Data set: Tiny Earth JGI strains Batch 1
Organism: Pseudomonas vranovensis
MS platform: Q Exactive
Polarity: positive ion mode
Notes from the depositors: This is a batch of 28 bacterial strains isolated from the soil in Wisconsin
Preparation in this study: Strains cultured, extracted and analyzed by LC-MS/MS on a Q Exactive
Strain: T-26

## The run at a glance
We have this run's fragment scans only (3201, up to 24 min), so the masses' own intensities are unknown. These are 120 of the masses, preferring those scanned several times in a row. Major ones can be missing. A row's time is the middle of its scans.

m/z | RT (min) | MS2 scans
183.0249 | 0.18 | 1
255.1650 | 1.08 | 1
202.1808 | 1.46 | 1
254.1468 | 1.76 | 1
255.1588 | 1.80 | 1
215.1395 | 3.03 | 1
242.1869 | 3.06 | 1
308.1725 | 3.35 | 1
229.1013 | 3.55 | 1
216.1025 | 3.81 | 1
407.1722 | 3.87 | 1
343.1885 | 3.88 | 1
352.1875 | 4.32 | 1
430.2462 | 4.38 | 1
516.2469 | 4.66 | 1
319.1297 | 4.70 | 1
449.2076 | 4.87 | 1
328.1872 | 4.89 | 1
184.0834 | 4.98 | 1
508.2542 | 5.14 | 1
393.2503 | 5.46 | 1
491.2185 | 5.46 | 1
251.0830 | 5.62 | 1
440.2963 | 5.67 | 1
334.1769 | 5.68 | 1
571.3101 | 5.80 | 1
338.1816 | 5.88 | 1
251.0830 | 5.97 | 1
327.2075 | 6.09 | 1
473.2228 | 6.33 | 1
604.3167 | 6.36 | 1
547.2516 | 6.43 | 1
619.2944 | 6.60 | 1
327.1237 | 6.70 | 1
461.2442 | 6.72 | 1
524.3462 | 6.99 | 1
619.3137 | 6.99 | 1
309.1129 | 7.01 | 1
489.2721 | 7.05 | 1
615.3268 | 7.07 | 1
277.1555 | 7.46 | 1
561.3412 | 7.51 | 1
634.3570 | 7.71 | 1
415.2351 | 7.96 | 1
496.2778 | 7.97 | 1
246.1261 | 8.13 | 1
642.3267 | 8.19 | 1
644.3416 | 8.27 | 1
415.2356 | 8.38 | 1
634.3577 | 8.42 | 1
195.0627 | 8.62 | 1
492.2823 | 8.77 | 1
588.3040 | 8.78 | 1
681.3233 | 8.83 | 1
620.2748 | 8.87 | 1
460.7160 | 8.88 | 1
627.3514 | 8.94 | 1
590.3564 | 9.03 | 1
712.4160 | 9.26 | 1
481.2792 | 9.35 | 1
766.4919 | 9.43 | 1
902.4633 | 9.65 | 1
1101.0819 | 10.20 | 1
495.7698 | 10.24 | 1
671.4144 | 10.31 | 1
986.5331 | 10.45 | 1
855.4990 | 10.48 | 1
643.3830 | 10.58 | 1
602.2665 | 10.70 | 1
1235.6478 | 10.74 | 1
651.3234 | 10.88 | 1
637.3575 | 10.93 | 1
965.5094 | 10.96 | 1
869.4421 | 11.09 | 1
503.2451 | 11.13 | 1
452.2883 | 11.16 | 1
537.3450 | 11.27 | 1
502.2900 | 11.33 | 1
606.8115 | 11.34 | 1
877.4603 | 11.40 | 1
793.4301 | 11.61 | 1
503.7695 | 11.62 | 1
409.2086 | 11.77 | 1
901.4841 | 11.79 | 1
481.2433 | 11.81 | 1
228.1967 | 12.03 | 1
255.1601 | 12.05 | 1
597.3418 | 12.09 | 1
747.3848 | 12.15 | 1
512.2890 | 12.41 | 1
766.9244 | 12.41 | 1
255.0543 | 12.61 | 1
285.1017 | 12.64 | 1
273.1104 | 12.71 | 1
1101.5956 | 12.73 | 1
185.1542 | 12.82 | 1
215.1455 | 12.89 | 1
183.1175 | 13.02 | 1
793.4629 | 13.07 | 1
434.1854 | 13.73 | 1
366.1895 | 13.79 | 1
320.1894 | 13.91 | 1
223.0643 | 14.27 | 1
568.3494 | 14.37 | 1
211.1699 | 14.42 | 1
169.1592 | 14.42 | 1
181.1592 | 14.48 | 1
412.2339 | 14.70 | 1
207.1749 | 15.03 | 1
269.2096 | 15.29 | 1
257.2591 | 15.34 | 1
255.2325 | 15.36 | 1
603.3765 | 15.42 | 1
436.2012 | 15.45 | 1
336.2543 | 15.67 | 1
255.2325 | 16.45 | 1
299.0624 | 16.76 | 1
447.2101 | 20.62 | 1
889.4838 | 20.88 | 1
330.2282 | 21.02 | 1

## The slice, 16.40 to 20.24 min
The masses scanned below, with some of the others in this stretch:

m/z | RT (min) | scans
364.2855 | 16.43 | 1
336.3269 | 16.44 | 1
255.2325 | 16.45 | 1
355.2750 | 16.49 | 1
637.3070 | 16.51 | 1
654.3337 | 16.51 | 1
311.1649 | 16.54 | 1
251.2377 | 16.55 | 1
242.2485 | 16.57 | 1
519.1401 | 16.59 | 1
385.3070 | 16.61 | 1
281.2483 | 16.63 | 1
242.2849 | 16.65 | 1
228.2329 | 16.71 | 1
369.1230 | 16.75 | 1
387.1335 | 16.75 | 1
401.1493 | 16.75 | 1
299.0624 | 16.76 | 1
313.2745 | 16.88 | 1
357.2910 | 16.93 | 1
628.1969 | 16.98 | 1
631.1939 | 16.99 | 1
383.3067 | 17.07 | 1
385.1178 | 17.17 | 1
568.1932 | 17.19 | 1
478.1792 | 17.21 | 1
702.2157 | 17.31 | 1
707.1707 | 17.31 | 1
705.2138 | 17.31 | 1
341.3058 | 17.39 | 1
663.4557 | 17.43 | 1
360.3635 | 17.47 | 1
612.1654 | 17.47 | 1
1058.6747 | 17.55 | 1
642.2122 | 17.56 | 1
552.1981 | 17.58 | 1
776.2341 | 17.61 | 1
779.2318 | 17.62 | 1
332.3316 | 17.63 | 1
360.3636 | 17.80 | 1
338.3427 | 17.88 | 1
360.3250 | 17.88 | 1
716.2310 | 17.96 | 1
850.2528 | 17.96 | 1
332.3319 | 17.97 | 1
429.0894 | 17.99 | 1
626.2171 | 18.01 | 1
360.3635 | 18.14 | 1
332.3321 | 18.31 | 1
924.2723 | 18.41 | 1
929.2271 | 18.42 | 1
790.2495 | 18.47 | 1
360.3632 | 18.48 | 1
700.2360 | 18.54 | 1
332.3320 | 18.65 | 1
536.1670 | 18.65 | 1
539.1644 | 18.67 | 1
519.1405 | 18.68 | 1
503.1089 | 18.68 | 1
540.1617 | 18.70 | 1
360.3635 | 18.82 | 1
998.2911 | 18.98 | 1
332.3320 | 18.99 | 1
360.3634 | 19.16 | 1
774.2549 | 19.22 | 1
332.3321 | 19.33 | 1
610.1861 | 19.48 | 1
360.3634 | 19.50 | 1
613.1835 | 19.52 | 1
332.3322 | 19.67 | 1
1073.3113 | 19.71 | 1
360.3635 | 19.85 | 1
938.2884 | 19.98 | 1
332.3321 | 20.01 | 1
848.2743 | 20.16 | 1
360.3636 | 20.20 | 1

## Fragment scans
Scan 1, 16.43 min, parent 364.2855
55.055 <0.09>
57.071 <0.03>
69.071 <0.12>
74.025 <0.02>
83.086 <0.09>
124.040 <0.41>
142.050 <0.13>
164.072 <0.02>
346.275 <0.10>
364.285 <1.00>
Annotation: Composition C22H38NO3+; not identified further. Estimated probability 0.99.
Peaks: 55.055 C4H7+; 57.071 C4H9+; 69.071 C5H9+; 74.025 C2H4NO2+; 83.086 C6H11+; 124.040 C6H6NO2+; 142.050 C6H8NO3+; 346.275 C22H36NO2+ loss of H2O; 364.285 C22H38NO3+ precursor

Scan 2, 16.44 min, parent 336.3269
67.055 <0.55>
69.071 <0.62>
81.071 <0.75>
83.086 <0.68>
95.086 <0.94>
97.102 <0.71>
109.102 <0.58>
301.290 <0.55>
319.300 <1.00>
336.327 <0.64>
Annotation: Composition C22H42NO+; not identified further. Estimated probability 0.99.
Peaks: 67.055 C5H7+; 69.071 C5H9+; 81.071 C6H9+; 83.086 C6H11+; 95.086 C7H11+; 97.102 C7H13+; 109.102 C8H13+; 301.290 C22H37+ loss of H2O + NH3; 319.300 C22H39O+ loss of NH3; 336.327 C22H42NO+ precursor

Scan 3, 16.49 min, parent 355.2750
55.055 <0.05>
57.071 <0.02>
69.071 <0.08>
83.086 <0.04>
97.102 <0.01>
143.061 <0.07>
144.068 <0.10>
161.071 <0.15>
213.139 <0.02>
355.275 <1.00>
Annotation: Best ion formula, uncertain: C23H35N2O+. Estimated probability 0.51.
Peaks: 55.055 C4H7+; 57.071 C4H9+; 69.071 C5H9+; 83.086 C6H11+; 97.102 C7H13+; 143.061 C9H7N2+; 144.068 C9H8N2+•; 161.071 C9H9N2O+; 213.139 C14H17N2+; 355.275 C23H35N2O+ precursor

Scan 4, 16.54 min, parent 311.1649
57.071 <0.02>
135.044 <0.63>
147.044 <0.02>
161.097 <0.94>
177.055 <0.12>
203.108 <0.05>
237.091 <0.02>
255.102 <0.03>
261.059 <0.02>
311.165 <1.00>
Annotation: Level 2: Avobenzone | C20H22O3 | [M+H]+ | COc1ccc(C(=O)CC(=O)c2ccc(C(C)(C)C)cc2)cc1. Class: Phenylpropanoids and polyketides > Linear 1,3-diarylpropanoids.
Peaks: 135.044 C8H7O2+ methylenedioxybenzyl or methoxybenzoyl; 147.044 C9H7O2+; 161.097 C11H13O+; 177.055 C10H9O3+; 203.108 C13H15O2+; 255.102 C16H15O3+ loss of C4H8; 311.165 C20H23O3+ precursor

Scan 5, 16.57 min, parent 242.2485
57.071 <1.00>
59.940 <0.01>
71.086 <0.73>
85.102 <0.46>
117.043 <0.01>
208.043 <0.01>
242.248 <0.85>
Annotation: Composition C15H32NO+; not identified further. Estimated probability 1.00.
Peaks: 57.071 C4H9+; 71.086 C5H11+; 85.102 C6H13+; 242.248 C15H32NO+ precursor

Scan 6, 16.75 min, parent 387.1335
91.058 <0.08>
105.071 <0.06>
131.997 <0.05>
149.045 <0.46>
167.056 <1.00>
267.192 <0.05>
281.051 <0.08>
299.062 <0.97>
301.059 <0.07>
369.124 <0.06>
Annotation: Likely siloxane background ion. Estimated probability 0.95.

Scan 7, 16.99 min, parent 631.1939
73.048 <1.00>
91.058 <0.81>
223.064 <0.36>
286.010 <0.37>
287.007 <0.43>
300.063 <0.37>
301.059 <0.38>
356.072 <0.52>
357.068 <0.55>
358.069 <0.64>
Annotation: Formula: undetermined. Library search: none.

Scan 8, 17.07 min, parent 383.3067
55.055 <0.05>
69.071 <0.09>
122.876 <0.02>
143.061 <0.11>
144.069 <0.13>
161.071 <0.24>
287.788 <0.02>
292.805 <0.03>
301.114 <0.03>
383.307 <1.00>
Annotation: Tentative formulas, best first: C25H39N2O+ 0.56. If right, neutral C25H38N2O, [M+H]+. If C25H39N2O+: peaks explained: 161.071 C9H9N2O+, 143.061 C9H7N2+, 69.071 C5H9+, 55.055 C4H7+. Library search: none.

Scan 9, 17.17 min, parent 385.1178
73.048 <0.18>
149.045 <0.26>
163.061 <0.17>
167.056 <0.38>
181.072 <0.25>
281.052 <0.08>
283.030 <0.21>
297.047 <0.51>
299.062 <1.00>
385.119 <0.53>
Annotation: Likely siloxane background ion. Estimated probability 0.95.

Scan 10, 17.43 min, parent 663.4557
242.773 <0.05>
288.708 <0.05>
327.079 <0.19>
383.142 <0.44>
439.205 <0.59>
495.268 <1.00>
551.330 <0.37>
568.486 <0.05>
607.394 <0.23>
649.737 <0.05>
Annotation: Likely Tris(2,4-di-tert-butylphenyl)phosphate, CC(C)(C)c1ccc(OP(=O)(Oc2ccc(C(C)(C)C)cc2C(C)(C)C)Oc2ccc(C(C)(C)C)cc2C(C)(C)C)c(C(C)(C)C)c1 (C42H63O4P, [M+H]+). Estimated probability 0.76. Likely class: Organic phosphoric acids and derivatives.
Possible structures for C42H63O4P [M+H]+ (probability): Tris(2,4-di-tert-butylphenyl)phosphate, CC(C)(C)c1ccc(OP(=O)(Oc2ccc(C(C)(C)C)cc2C(C)(C)C)Oc2ccc(C(C)(C)C)cc2C(C)(C)C)c(C(C)(C)C)c1: 0.76; tris(3,5-ditert-butylphenyl) phosphate, CC(C)(C)c1cc(OP(=O)(Oc2cc(C(C)(C)C)cc(C(C)(C)C)c2)Oc2cc(C(C)(C)C)cc(C(C)(C)C)c2)cc(C(C)(C)C)c1: 0.04; none of these: 0.20
Peaks: 327.079 C18H16O4P+; 383.142 C22H24O4P+; 439.205 C26H32O4P+; 495.268 C30H40O4P+; 551.330 C34H48O4P+; 607.394 C38H56O4P+ loss of C4H8

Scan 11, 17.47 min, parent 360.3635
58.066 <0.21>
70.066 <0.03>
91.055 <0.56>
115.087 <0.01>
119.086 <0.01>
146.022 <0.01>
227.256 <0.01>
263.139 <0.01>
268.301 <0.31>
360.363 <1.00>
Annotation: Cetalkonium, CCCCCCCCCCCCCCCC[N+](C)(C)Cc1ccccc1 or a close isomer (C25H46N, [M]+). Estimated probability 0.97. Likely class: Benzene and substituted derivatives.
Peaks: 58.066 C3H8N+; 70.066 C4H8N+; 91.055 C7H7+; 268.301 C18H38N+ loss of C7H8; 360.363 C25H46N+ precursor

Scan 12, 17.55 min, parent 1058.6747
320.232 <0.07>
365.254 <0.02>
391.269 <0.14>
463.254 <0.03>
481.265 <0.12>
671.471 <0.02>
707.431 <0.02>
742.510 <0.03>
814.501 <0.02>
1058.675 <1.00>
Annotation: Ion C53H93N7NaO13+, likely [M+Na]+ of C53H93N7O13; structure open. Estimated probability 0.90. Likely class: Peptidomimetics.
Peaks: 320.232 C16H31N3NaO2+; 391.269 C19H36N4NaO3+; 707.431 C32H64N2NaO13+; 1058.675 C53H93N7NaO13+ precursor

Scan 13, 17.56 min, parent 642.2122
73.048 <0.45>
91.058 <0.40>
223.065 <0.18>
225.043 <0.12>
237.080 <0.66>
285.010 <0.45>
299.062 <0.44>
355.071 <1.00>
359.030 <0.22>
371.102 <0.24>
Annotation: Likely siloxane background ion. Estimated probability 0.95.

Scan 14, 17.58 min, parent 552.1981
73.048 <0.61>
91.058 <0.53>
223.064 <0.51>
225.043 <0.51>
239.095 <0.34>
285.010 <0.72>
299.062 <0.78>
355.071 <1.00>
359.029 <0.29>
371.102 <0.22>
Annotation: Likely siloxane background ion. Estimated probability 0.95.

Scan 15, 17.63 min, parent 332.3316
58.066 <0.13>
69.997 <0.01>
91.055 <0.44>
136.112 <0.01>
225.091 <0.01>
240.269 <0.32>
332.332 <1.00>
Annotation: Benzyl-dimethyl-tetradecylammonium, CCCCCCCCCCCCCC[N+](C)(C)Cc1ccccc1 or a close isomer (C23H42N, [M]+). Estimated probability 0.97. Likely class: Benzene and substituted derivatives.
Peaks: 58.066 C3H8N+; 91.055 C7H7+; 240.269 C16H34N+ loss of C7H8; 332.332 C23H42N+ precursor

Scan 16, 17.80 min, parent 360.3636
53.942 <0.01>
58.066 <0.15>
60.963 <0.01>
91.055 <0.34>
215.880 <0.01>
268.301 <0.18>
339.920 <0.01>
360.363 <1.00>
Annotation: Cetalkonium, CCCCCCCCCCCCCCCC[N+](C)(C)Cc1ccccc1 or a close isomer (C25H46N, [M]+). Estimated probability 0.97. Likely class: Benzene and substituted derivatives.
Peaks: 58.066 C3H8N+; 91.055 C7H7+; 268.301 C18H38N+ loss of C7H8; 360.363 C25H46N+ precursor

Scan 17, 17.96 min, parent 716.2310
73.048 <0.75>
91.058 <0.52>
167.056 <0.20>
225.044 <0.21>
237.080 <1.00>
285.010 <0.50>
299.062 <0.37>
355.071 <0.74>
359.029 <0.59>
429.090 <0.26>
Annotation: Likely siloxane background ion. Estimated probability 0.95.

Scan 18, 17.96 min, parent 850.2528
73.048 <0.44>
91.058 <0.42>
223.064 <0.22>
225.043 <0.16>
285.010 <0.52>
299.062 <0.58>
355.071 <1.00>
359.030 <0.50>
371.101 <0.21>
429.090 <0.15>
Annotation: Likely siloxane background ion. Estimated probability 0.95.

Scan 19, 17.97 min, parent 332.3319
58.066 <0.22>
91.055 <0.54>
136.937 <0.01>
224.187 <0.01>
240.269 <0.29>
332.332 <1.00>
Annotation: Benzyl-dimethyl-tetradecylammonium, CCCCCCCCCCCCCC[N+](C)(C)Cc1ccccc1 or a close isomer (C23H42N, [M]+). Estimated probability 0.97. Likely class: Benzene and substituted derivatives.
Peaks: 58.066 C3H8N+; 91.055 C7H7+; 240.269 C16H34N+ loss of C7H8; 332.332 C23H42N+ precursor

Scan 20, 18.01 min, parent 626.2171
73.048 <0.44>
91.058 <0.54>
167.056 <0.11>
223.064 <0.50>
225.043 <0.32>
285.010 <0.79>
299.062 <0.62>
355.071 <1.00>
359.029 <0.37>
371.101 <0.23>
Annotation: Likely siloxane background ion. Estimated probability 0.95.

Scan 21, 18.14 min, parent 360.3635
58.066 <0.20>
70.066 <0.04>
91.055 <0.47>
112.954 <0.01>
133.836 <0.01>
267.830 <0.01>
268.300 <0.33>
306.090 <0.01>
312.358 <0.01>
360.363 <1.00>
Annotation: Cetalkonium, CCCCCCCCCCCCCCCC[N+](C)(C)Cc1ccccc1 or a close isomer (C25H46N, [M]+). Estimated probability 0.96. Likely class: Benzene and substituted derivatives.
Peaks: 58.066 C3H8N+; 70.066 C4H8N+; 91.055 C7H7+; 268.300 C18H38N+ loss of C7H8; 360.363 C25H46N+ precursor

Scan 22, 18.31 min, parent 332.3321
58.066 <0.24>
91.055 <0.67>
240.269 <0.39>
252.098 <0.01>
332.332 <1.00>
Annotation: Benzyl-dimethyl-tetradecylammonium, CCCCCCCCCCCCCC[N+](C)(C)Cc1ccccc1 or a close isomer (C23H42N, [M]+). Estimated probability 0.97. Likely class: Benzene and substituted derivatives.
Peaks: 58.066 C3H8N+; 91.055 C7H7+; 240.269 C16H34N+ loss of C7H8; 332.332 C23H42N+ precursor

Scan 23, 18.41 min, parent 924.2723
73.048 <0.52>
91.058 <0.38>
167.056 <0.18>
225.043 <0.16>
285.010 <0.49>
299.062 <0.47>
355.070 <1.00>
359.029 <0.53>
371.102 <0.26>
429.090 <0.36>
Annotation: Likely siloxane background ion. Estimated probability 0.95.

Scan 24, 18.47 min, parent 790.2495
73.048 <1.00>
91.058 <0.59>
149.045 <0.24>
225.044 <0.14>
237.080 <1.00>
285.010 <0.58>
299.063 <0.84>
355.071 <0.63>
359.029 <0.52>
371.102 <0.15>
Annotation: Likely siloxane background ion. Estimated probability 0.95.

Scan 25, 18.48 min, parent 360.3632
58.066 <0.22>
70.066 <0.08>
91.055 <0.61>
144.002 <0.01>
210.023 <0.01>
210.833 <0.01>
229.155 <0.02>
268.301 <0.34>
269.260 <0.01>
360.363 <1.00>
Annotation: Cetalkonium, CCCCCCCCCCCCCCCC[N+](C)(C)Cc1ccccc1 or a close isomer (C25H46N, [M]+). Estimated probability 0.96. Likely class: Benzene and substituted derivatives.
Peaks: 58.066 C3H8N+; 70.066 C4H8N+; 91.055 C7H7+; 268.301 C18H38N+ loss of C7H8; 360.363 C25H46N+ precursor

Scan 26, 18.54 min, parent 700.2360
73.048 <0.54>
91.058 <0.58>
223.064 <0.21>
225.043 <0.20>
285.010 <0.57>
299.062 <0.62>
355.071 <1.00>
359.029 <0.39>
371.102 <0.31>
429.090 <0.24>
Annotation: Likely siloxane background ion. Estimated probability 0.95.

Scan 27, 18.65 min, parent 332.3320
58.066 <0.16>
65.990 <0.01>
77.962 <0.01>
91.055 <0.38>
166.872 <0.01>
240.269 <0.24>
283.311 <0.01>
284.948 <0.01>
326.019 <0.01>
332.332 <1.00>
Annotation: Benzyl-dimethyl-tetradecylammonium, CCCCCCCCCCCCCC[N+](C)(C)Cc1ccccc1 or a close isomer (C23H42N, [M]+). Estimated probability 0.96. Likely class: Benzene and substituted derivatives.
Peaks: 58.066 C3H8N+; 91.055 C7H7+; 240.269 C16H34N+ loss of C7H8; 332.332 C23H42N+ precursor

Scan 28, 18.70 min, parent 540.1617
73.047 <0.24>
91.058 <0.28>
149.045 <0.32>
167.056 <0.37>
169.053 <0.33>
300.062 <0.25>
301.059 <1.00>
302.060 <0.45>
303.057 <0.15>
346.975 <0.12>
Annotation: Low-mass fragments fit 149.045 C5H9O5+. Formula: undetermined. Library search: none.

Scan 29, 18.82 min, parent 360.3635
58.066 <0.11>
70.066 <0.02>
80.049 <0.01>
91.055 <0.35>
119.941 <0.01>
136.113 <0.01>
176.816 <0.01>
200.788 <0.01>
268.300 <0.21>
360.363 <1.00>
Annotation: Cetalkonium, CCCCCCCCCCCCCCCC[N+](C)(C)Cc1ccccc1 or a close isomer (C25H46N, [M]+). Estimated probability 0.96. Likely class: Benzene and substituted derivatives.
Peaks: 58.066 C3H8N+; 70.066 C4H8N+; 91.055 C7H7+; 268.300 C18H38N+ loss of C7H8; 360.363 C25H46N+ precursor

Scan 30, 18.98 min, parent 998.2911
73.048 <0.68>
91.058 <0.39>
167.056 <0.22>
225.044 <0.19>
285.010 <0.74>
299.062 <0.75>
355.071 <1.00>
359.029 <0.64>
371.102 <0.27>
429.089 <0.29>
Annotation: Likely siloxane background ion. Estimated probability 0.95.

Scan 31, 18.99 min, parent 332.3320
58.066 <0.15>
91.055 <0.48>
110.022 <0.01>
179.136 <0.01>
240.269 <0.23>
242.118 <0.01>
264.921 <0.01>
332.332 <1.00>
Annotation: Benzyl-dimethyl-tetradecylammonium, CCCCCCCCCCCCCC[N+](C)(C)Cc1ccccc1 or a close isomer (C23H42N, [M]+). Estimated probability 0.97. Likely class: Benzene and substituted derivatives.
Peaks: 58.066 C3H8N+; 91.055 C7H7+; 240.269 C16H34N+ loss of C7H8; 332.332 C23H42N+ precursor

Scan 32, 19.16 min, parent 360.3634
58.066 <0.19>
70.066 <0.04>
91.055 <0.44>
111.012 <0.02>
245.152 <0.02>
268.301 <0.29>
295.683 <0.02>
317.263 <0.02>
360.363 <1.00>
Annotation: Cetalkonium, CCCCCCCCCCCCCCCC[N+](C)(C)Cc1ccccc1 or a close isomer (C25H46N, [M]+). Estimated probability 0.97. Likely class: Benzene and substituted derivatives.
Peaks: 58.066 C3H8N+; 70.066 C4H8N+; 91.055 C7H7+; 268.301 C18H38N+ loss of C7H8; 360.363 C25H46N+ precursor

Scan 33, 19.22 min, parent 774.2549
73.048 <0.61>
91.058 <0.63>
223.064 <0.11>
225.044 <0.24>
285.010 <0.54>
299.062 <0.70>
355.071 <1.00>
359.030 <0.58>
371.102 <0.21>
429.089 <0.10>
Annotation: Likely siloxane background ion. Estimated probability 0.95.

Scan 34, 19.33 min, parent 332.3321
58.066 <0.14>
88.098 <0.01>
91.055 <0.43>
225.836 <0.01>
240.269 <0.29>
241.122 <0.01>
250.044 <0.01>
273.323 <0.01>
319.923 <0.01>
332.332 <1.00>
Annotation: Benzyl-dimethyl-tetradecylammonium, CCCCCCCCCCCCCC[N+](C)(C)Cc1ccccc1 or a close isomer (C23H42N, [M]+). Estimated probability 0.96. Likely class: Benzene and substituted derivatives.
Peaks: 58.066 C3H8N+; 91.055 C7H7+; 240.269 C16H34N+ loss of C7H8; 332.332 C23H42N+ precursor

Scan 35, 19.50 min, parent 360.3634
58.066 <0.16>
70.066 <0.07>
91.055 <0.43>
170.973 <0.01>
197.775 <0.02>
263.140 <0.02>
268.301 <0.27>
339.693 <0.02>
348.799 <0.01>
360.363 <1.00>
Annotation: Cetalkonium, CCCCCCCCCCCCCCCC[N+](C)(C)Cc1ccccc1 or a close isomer (C25H46N, [M]+). Estimated probability 0.96. Likely class: Benzene and substituted derivatives.
Peaks: 58.066 C3H8N+; 70.066 C4H8N+; 91.055 C7H7+; 268.301 C18H38N+ loss of C7H8; 360.363 C25H46N+ precursor

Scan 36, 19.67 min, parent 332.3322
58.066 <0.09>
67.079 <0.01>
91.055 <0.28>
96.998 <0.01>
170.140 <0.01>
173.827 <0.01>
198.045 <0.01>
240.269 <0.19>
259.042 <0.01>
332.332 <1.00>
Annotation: Benzyl-dimethyl-tetradecylammonium, CCCCCCCCCCCCCC[N+](C)(C)Cc1ccccc1 or a close isomer (C23H42N, [M]+). Estimated probability 0.96. Likely class: Benzene and substituted derivatives.
Peaks: 58.066 C3H8N+; 91.055 C7H7+; 240.269 C16H34N+ loss of C7H8; 332.332 C23H42N+ precursor

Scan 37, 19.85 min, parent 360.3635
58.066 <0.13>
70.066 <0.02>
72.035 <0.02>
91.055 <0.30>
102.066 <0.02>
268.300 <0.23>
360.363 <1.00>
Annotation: Cetalkonium, CCCCCCCCCCCCCCCC[N+](C)(C)Cc1ccccc1 or a close isomer (C25H46N, [M]+). Estimated probability 0.97. Likely class: Benzene and substituted derivatives.
Peaks: 58.066 C3H8N+; 70.066 C4H8N+; 91.055 C7H7+; 268.300 C18H38N+ loss of C7H8; 360.363 C25H46N+ precursor

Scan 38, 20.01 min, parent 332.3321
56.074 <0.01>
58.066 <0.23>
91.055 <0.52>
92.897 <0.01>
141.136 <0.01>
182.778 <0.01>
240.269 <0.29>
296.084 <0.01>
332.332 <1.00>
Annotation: Benzyl-dimethyl-tetradecylammonium, CCCCCCCCCCCCCC[N+](C)(C)Cc1ccccc1 or a close isomer (C23H42N, [M]+). Estimated probability 0.97. Likely class: Benzene and substituted derivatives.
Peaks: 58.066 C3H8N+; 91.055 C7H7+; 240.269 C16H34N+ loss of C7H8; 332.332 C23H42N+ precursor

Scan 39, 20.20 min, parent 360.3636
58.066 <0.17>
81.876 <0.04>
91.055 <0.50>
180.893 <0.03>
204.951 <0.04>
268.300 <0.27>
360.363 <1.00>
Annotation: Cetalkonium, CCCCCCCCCCCCCCCC[N+](C)(C)Cc1ccccc1 or a close isomer (C25H46N, [M]+). Estimated probability 0.97. Likely class: Benzene and substituted derivatives.
Peaks: 58.066 C3H8N+; 91.055 C7H7+; 268.300 C18H38N+ loss of C7H8; 360.363 C25H46N+ precursor

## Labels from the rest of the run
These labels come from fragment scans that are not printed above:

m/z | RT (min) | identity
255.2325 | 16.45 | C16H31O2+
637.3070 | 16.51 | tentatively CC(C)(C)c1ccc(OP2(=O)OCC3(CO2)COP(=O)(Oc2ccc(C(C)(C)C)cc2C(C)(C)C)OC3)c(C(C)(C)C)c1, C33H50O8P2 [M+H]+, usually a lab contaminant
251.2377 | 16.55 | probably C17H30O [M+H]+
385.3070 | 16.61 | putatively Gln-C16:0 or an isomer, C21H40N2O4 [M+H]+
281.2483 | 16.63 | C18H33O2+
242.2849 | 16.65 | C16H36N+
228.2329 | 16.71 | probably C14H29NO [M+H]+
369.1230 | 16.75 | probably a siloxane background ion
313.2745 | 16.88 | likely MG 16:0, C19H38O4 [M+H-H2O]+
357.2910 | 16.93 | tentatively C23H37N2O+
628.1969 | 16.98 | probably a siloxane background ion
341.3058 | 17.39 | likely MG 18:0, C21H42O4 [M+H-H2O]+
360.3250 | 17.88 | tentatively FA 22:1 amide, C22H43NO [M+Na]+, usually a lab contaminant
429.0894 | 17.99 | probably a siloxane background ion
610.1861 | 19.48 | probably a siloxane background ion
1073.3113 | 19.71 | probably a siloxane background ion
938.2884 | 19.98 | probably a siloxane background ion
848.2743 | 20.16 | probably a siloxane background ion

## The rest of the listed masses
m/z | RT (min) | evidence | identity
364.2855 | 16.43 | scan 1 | C22H38NO3+
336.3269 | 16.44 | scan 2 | C22H42NO+
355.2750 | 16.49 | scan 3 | tentatively C23H35N2O+
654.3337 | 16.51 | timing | probably [M+NH4]+ of the molecule that gives 637.3070 (C33H50O8P2), usually a lab contaminant
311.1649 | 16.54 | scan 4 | putatively Avobenzone, C20H22O3 [M+H]+
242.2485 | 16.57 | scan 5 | C15H32NO+
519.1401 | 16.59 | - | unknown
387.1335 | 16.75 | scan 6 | probably a siloxane background ion
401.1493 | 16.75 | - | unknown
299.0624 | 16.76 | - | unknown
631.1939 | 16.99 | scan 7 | unknown
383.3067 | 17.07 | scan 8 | unknown
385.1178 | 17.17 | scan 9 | probably a siloxane background ion
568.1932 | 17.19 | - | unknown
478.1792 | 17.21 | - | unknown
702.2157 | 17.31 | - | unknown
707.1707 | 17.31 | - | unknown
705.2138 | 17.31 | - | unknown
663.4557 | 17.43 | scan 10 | likely Tris(2,4-di-tert-butylphenyl)phosphate, C42H63O4P [M+H]+, usually a lab contaminant
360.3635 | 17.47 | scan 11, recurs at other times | Cetalkonium or an isomer, C25H46N [M]+, usually a lab contaminant (perhaps background, or a peak's tail)
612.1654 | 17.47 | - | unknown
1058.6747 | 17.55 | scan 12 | probably C53H93N7O13 [M+Na]+
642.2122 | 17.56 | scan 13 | probably a siloxane background ion
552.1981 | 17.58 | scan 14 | probably a siloxane background ion
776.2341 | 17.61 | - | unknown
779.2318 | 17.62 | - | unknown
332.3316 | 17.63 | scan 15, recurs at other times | Benzyl-dimethyl-tetradecylammonium or an isomer, C23H42N [M]+, usually a lab contaminant (perhaps background, or a peak's tail)
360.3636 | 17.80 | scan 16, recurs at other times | Cetalkonium or an isomer, C25H46N [M]+, usually a lab contaminant (perhaps background, or a peak's tail)
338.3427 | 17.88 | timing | probably [M+H]+ of the molecule that gives 360.3250 (tentatively FA 22:1 amide), usually a lab contaminant
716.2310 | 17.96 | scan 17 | probably a siloxane background ion
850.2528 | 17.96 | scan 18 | probably a siloxane background ion
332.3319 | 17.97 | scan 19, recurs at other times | Benzyl-dimethyl-tetradecylammonium or an isomer, C23H42N [M]+, usually a lab contaminant (perhaps background, or a peak's tail)
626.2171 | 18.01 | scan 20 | probably a siloxane background ion
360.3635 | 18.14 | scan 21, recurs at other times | Cetalkonium or an isomer, C25H46N [M]+, usually a lab contaminant (perhaps background, or a peak's tail)
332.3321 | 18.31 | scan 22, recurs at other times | Benzyl-dimethyl-tetradecylammonium or an isomer, C23H42N [M]+, usually a lab contaminant (perhaps background, or a peak's tail)
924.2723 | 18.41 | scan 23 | probably a siloxane background ion
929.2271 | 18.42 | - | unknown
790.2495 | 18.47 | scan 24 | probably a siloxane background ion
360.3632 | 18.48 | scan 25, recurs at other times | Cetalkonium or an isomer, C25H46N [M]+, usually a lab contaminant (perhaps background, or a peak's tail)
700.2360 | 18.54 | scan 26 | probably a siloxane background ion
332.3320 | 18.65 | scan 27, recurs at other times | Benzyl-dimethyl-tetradecylammonium or an isomer, C23H42N [M]+, usually a lab contaminant (perhaps background, or a peak's tail)
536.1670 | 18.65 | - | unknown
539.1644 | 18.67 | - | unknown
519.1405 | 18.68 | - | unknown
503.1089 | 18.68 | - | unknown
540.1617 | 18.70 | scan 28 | unknown
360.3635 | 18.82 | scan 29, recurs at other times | Cetalkonium or an isomer, C25H46N [M]+, usually a lab contaminant (perhaps background, or a peak's tail)
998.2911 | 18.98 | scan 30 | probably a siloxane background ion
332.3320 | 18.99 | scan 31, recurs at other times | Benzyl-dimethyl-tetradecylammonium or an isomer, C23H42N [M]+, usually a lab contaminant (perhaps background, or a peak's tail)
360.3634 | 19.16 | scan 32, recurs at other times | Cetalkonium or an isomer, C25H46N [M]+, usually a lab contaminant (perhaps background, or a peak's tail)
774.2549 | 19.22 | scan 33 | probably a siloxane background ion
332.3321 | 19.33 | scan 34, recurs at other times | Benzyl-dimethyl-tetradecylammonium or an isomer, C23H42N [M]+, usually a lab contaminant (perhaps background, or a peak's tail)
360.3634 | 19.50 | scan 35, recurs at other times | Cetalkonium or an isomer, C25H46N [M]+, usually a lab contaminant (perhaps background, or a peak's tail)
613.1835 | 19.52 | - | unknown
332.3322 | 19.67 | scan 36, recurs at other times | Benzyl-dimethyl-tetradecylammonium or an isomer, C23H42N [M]+, usually a lab contaminant (perhaps background, or a peak's tail)
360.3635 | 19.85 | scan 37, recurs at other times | Cetalkonium or an isomer, C25H46N [M]+, usually a lab contaminant (perhaps background, or a peak's tail)
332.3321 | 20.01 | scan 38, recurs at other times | Benzyl-dimethyl-tetradecylammonium or an isomer, C23H42N [M]+, usually a lab contaminant (perhaps background, or a peak's tail)
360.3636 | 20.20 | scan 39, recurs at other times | Cetalkonium or an isomer, C25H46N [M]+, usually a lab contaminant (perhaps background, or a peak's tail)

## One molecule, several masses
- At 16.51 min, 2 masses probably come from one molecule, tentatively CC(C)(C)c1ccc(OP2(=O)OCC3(CO2)COP(=O)(Oc2ccc(C(C)(C)C)cc2C(C)(C)C)OC3)c(C(C)(C)C)c1 (C33H50O8P2), usually a lab contaminant: 637.3070 [M+H]+ and 654.3337 [M+NH4]+.
- At 17.88 min, 2 masses probably come from one molecule, tentatively FA 22:1 amide (C22H43NO), usually a lab contaminant: 360.3250 [M+Na]+ and 338.3427 [M+H]+.